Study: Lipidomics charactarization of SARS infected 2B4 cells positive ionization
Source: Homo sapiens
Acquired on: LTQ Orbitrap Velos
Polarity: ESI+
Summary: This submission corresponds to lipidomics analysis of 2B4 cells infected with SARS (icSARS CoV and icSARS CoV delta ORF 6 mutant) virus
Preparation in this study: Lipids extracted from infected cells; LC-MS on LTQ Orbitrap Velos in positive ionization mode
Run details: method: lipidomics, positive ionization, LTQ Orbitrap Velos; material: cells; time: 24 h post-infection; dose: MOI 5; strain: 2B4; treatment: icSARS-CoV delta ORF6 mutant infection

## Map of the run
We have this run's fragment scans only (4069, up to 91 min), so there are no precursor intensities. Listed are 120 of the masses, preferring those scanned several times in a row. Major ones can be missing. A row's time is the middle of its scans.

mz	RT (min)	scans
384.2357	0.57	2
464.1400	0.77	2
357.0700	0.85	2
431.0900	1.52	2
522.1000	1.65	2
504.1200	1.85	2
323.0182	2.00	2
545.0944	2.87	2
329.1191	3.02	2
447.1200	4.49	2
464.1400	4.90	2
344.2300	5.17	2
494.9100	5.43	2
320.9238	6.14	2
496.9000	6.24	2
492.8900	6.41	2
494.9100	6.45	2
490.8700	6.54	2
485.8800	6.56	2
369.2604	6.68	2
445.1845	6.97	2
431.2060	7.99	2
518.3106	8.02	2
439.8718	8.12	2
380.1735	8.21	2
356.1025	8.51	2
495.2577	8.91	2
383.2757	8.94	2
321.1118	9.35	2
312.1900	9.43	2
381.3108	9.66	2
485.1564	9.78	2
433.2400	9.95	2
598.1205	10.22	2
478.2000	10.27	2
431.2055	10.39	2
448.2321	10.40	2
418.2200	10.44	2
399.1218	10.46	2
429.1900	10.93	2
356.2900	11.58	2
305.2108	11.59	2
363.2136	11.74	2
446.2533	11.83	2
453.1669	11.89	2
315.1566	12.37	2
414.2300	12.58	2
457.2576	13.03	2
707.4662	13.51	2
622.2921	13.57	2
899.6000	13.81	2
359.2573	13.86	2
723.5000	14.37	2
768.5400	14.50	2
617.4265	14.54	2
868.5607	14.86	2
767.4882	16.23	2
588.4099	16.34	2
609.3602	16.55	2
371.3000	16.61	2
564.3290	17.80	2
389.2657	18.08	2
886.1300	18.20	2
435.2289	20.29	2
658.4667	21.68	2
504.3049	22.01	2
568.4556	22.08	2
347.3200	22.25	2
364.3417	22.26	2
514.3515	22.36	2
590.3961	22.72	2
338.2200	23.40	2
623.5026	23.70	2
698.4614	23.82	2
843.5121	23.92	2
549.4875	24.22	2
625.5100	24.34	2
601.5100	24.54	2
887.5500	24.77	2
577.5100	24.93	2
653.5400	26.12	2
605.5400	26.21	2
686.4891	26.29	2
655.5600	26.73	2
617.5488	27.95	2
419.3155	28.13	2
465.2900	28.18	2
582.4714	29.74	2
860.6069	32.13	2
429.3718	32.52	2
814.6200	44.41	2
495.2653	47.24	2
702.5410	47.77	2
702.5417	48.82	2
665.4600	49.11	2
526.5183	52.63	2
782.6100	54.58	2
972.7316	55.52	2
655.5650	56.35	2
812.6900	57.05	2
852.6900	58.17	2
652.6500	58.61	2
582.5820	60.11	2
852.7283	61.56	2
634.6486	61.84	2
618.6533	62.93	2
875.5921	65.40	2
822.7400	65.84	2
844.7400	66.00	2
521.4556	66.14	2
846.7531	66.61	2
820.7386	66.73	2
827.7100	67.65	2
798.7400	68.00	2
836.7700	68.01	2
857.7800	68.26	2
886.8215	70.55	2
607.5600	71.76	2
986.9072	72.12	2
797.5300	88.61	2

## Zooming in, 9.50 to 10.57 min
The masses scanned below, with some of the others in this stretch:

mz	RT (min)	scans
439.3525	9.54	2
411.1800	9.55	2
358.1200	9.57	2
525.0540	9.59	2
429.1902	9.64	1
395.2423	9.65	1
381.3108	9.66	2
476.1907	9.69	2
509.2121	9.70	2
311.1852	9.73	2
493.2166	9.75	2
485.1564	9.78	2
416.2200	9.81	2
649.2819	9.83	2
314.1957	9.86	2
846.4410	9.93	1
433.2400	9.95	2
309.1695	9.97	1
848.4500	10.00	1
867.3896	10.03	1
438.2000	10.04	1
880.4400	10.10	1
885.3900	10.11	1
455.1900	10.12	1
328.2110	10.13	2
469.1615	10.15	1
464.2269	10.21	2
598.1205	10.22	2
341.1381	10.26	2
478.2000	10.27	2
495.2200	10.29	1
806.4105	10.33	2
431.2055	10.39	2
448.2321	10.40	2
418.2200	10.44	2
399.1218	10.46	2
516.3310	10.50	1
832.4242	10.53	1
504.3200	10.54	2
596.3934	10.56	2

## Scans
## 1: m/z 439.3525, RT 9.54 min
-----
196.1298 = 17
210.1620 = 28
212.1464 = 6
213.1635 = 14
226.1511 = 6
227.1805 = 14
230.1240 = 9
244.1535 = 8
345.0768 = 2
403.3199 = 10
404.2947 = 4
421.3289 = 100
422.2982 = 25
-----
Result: Composition C25H47N2O4+; not identified further. A better scan would help confirm this. Much of the strong signal is not assigned to this ion.

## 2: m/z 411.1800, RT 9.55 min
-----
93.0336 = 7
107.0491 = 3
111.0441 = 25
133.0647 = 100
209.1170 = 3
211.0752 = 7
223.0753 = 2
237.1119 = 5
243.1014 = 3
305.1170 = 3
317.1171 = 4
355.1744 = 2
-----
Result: Likely formula C24H26O6 ([M+H]+, ion C24H27O6+). Confidence 0.73.
Peak formulas, by exact mass: 93.0336 C6H5O+; 111.0441 C6H7O2+; 133.0647 C9H9O+; 211.0752 C14H11O2+; 237.1119 C13H17O4+; 317.1171 C21H17O3+
Ranked candidates for C24H26O6 [M+H]+: 0.49 CCc1ccc(C(=O)OC2COC3C(OC(=O)c4ccc(CC)cc4)COC23)cc1; 0.51 not listed

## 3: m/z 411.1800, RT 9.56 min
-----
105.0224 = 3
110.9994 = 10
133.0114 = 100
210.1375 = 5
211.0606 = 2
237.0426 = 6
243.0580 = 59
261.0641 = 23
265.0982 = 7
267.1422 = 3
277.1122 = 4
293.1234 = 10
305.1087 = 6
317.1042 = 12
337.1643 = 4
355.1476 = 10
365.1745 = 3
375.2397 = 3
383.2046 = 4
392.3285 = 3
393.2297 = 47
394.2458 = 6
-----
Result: Ion formula probably C24H27O6+. A better scan would help confirm this. Much of the strong signal is not assigned to this ion.

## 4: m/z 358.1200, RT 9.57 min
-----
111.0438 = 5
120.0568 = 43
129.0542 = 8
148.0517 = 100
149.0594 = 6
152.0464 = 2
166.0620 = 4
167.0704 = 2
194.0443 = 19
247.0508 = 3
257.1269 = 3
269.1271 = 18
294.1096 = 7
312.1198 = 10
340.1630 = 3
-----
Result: Fragments with one fitting formula: 129.0542 C6H9O3+, 111.0438 C6H7O2+.

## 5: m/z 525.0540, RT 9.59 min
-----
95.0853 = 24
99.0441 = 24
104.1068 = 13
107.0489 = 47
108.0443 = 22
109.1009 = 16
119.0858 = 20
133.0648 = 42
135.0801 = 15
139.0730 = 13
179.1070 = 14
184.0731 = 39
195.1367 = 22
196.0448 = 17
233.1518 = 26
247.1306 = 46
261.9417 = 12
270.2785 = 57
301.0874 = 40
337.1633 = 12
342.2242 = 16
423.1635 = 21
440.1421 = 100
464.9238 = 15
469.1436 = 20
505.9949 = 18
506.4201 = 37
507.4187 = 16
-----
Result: Fragments with one fitting formula: 135.0801 C9H11O+, 119.0858 C9H11+, 109.1009 C8H13+, 108.0443 C6H6NO+, 107.0489 C7H7O+, 104.1068 C5H14NO+, 99.0441 C5H7O2+, 95.0853 C7H11+.

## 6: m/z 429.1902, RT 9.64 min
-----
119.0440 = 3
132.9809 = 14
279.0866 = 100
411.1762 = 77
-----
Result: Composition C24H29O7+; not identified further. A better scan would help confirm this. Confidence 0.91.
Peak formulas, by exact mass: 279.0866 C14H15O6+

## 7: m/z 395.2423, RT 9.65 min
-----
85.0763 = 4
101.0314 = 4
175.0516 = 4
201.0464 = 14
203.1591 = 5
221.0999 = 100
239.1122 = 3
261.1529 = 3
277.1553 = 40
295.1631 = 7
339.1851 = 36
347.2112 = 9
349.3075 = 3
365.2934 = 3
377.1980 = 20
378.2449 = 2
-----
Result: Ion formula probably C22H35O6+. This ion alone may not settle the call. Much of the strong signal is not assigned to this ion.

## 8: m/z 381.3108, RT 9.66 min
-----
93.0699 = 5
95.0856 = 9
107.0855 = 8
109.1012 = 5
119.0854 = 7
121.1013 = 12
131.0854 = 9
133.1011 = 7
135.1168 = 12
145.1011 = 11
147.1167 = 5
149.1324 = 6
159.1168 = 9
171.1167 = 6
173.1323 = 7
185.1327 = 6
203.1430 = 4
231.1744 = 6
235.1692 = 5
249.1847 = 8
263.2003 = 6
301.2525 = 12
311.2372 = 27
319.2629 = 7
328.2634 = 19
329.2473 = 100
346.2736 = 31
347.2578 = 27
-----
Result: Neutral losses: H2O + NH3 to 346.2736. Fragments with one fitting formula: 173.1323 C13H17+, 171.1167 C13H15+, 159.1168 C12H15+, 149.1324 C11H17+, 147.1167 C11H15+, 145.1011 C11H13+, 135.1168 C10H15+, 133.1011 C10H13+, 131.0854 C10H11+, 121.1013 C9H13+, 119.0854 C9H11+, 107.0855 C8H11+, 95.0856 C7H11+, 93.0699 C7H9+. Tentative formulas, best first: C22H41N2O3+ 0.16.

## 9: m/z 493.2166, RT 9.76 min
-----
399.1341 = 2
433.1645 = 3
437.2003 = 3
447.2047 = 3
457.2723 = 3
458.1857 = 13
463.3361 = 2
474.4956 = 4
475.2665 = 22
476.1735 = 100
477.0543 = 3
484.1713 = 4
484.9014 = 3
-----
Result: Ion formula probably C24H33N2O9+. A better scan would help confirm this. Much of the strong signal is not assigned to this ion.

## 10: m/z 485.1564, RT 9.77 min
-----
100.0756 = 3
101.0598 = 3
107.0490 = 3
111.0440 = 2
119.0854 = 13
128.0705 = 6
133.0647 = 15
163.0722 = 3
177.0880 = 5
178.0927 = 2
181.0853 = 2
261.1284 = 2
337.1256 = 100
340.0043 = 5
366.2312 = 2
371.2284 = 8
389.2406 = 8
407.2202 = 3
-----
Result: Fragments with one fitting formula: 128.0705 C6H10NO2+, 119.0854 C9H11+.

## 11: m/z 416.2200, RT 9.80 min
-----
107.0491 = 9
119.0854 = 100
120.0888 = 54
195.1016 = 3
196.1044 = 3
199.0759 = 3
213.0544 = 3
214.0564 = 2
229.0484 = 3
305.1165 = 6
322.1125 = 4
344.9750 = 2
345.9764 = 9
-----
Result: Fragments with one fitting formula: 119.0854 C9H11+, 107.0491 C7H7O+.

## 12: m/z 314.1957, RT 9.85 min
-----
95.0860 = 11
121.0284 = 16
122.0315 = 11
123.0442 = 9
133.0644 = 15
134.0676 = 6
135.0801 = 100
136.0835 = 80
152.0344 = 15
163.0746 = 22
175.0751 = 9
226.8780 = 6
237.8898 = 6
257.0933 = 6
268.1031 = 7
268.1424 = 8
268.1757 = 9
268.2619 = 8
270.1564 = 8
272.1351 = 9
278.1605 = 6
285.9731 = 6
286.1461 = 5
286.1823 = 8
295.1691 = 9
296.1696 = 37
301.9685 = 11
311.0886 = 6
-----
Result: Fragments with one fitting formula: 135.0801 C9H11O+, 123.0442 C7H7O2+, 95.0860 C7H11+.

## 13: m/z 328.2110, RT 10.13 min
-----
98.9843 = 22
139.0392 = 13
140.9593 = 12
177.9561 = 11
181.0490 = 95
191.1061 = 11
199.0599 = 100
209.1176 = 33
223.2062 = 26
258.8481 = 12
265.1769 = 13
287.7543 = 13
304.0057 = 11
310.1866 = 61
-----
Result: Likely formula C17H26O5 ([M+NH4]+, ion C17H30NO5+).

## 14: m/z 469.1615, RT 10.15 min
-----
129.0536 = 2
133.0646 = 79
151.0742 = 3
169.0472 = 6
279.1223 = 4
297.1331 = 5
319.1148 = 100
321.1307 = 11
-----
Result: Tentative formulas, best first: C27H26NaO6+ 0.32.

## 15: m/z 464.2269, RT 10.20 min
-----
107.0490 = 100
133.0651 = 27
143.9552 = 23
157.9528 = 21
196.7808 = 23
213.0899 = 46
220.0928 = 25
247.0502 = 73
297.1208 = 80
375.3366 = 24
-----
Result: Ion formula probably C24H34NO8+. This ion alone may not settle the call. Confidence 0.80.
Peak formulas, by exact mass: 107.0490 C7H7O+; 133.0651 C9H9O+; 213.0899 C14H13O2+; 297.1208 C14H19NO6+•

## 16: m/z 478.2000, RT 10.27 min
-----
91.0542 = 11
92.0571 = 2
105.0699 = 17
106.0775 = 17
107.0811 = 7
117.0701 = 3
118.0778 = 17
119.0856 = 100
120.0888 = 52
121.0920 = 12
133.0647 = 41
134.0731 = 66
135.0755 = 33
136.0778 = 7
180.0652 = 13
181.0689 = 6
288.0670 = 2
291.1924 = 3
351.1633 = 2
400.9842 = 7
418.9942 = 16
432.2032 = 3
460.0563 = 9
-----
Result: Fragments with one fitting formula: 119.0856 C9H11+, 105.0699 C8H9+, 91.0542 C7H7+.

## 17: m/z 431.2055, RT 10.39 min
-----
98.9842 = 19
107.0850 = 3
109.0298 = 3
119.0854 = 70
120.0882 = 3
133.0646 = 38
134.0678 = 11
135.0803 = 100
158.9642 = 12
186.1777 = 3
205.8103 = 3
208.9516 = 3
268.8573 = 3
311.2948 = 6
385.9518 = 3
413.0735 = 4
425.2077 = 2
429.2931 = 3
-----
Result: Fragments with one fitting formula: 135.0803 C9H11O+, 119.0854 C9H11+.

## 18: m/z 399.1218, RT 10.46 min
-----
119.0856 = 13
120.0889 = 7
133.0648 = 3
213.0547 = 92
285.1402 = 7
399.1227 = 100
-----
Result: Ion formula probably C25H19O5+. Confidence 0.66. Likely class: Benzene and substituted derivatives.
Peak formulas, by exact mass: 119.0856 C9H11+; 213.0547 C13H9O3+; 399.1227 C25H19O5+ precursor
Ranked candidates for C25H18O5 [M+H]+: 0.24 bis[4-(4-hydroxyphenoxy)phenyl]methanone, O=C(c1ccc(Oc2ccc(O)cc2)cc1)c1ccc(Oc2ccc(O)cc2)cc1; 0.09 bis[4-hydroxy-2-(4-hydroxyphenyl)phenyl]methanone, O=C(c1ccc(O)cc1-c1ccc(O)cc1)c1ccc(O)cc1-c1ccc(O)cc1; 0.07 bis[4-(3-hydroxyphenoxy)phenyl]methanone, O=C(c1ccc(Oc2cccc(O)c2)cc1)c1ccc(Oc2cccc(O)c2)cc1; 0.05 bis[4-(2-hydroxyphenoxy)phenyl]methanone, O=C(c1ccc(Oc2ccccc2O)cc1)c1ccc(Oc2ccccc2O)cc1; 0.04 bis[3-hydroxy-2-(4-hydroxyphenyl)phenyl]methanone, O=C(c1cccc(O)c1-c1ccc(O)cc1)c1cccc(O)c1-c1ccc(O)cc1; 0.51 not listed

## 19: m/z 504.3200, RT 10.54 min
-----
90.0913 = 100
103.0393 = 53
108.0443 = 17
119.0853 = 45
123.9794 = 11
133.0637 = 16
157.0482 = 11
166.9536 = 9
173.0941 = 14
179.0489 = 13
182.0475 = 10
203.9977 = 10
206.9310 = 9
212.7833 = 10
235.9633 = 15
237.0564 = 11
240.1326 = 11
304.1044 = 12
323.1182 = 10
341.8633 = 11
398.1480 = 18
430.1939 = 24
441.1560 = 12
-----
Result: Fragments with one fitting formula: 119.0853 C9H11+, 108.0443 C6H6NO+, 103.0393 C4H7O3+, 90.0913 C4H12NO+.

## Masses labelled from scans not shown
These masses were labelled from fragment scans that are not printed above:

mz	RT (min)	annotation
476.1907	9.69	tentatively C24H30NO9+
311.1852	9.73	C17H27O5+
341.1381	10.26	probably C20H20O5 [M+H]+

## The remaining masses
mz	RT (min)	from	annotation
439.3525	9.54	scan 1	probably C25H47N2O4+ (the spectrum may be mixed)
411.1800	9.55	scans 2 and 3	probably C24H26O6 [M+H]+
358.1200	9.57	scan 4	unassigned
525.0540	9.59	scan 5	unassigned
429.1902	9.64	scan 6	probably C24H29O7+
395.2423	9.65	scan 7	tentatively C22H35O6+ (the spectrum may be mixed)
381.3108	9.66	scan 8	unassigned
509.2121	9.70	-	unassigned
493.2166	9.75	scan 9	tentatively C24H33N2O9+ (the spectrum may be mixed)
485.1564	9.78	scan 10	unassigned
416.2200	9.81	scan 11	unassigned
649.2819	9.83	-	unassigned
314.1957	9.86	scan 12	unassigned
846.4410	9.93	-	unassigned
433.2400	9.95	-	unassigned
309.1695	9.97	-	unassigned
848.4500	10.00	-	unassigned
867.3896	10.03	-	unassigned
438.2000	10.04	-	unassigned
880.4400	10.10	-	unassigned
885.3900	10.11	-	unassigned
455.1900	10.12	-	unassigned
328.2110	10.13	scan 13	probably C17H26O5 [M+NH4]+
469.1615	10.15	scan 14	unassigned
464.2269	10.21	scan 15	tentatively C24H34NO8+
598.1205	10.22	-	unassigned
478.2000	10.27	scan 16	unassigned
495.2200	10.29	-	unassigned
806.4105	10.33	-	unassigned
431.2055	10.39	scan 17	unassigned
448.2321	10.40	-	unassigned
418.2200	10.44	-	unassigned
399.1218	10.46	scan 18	tentatively C25H19O5+
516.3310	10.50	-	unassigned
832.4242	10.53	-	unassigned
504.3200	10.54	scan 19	unassigned
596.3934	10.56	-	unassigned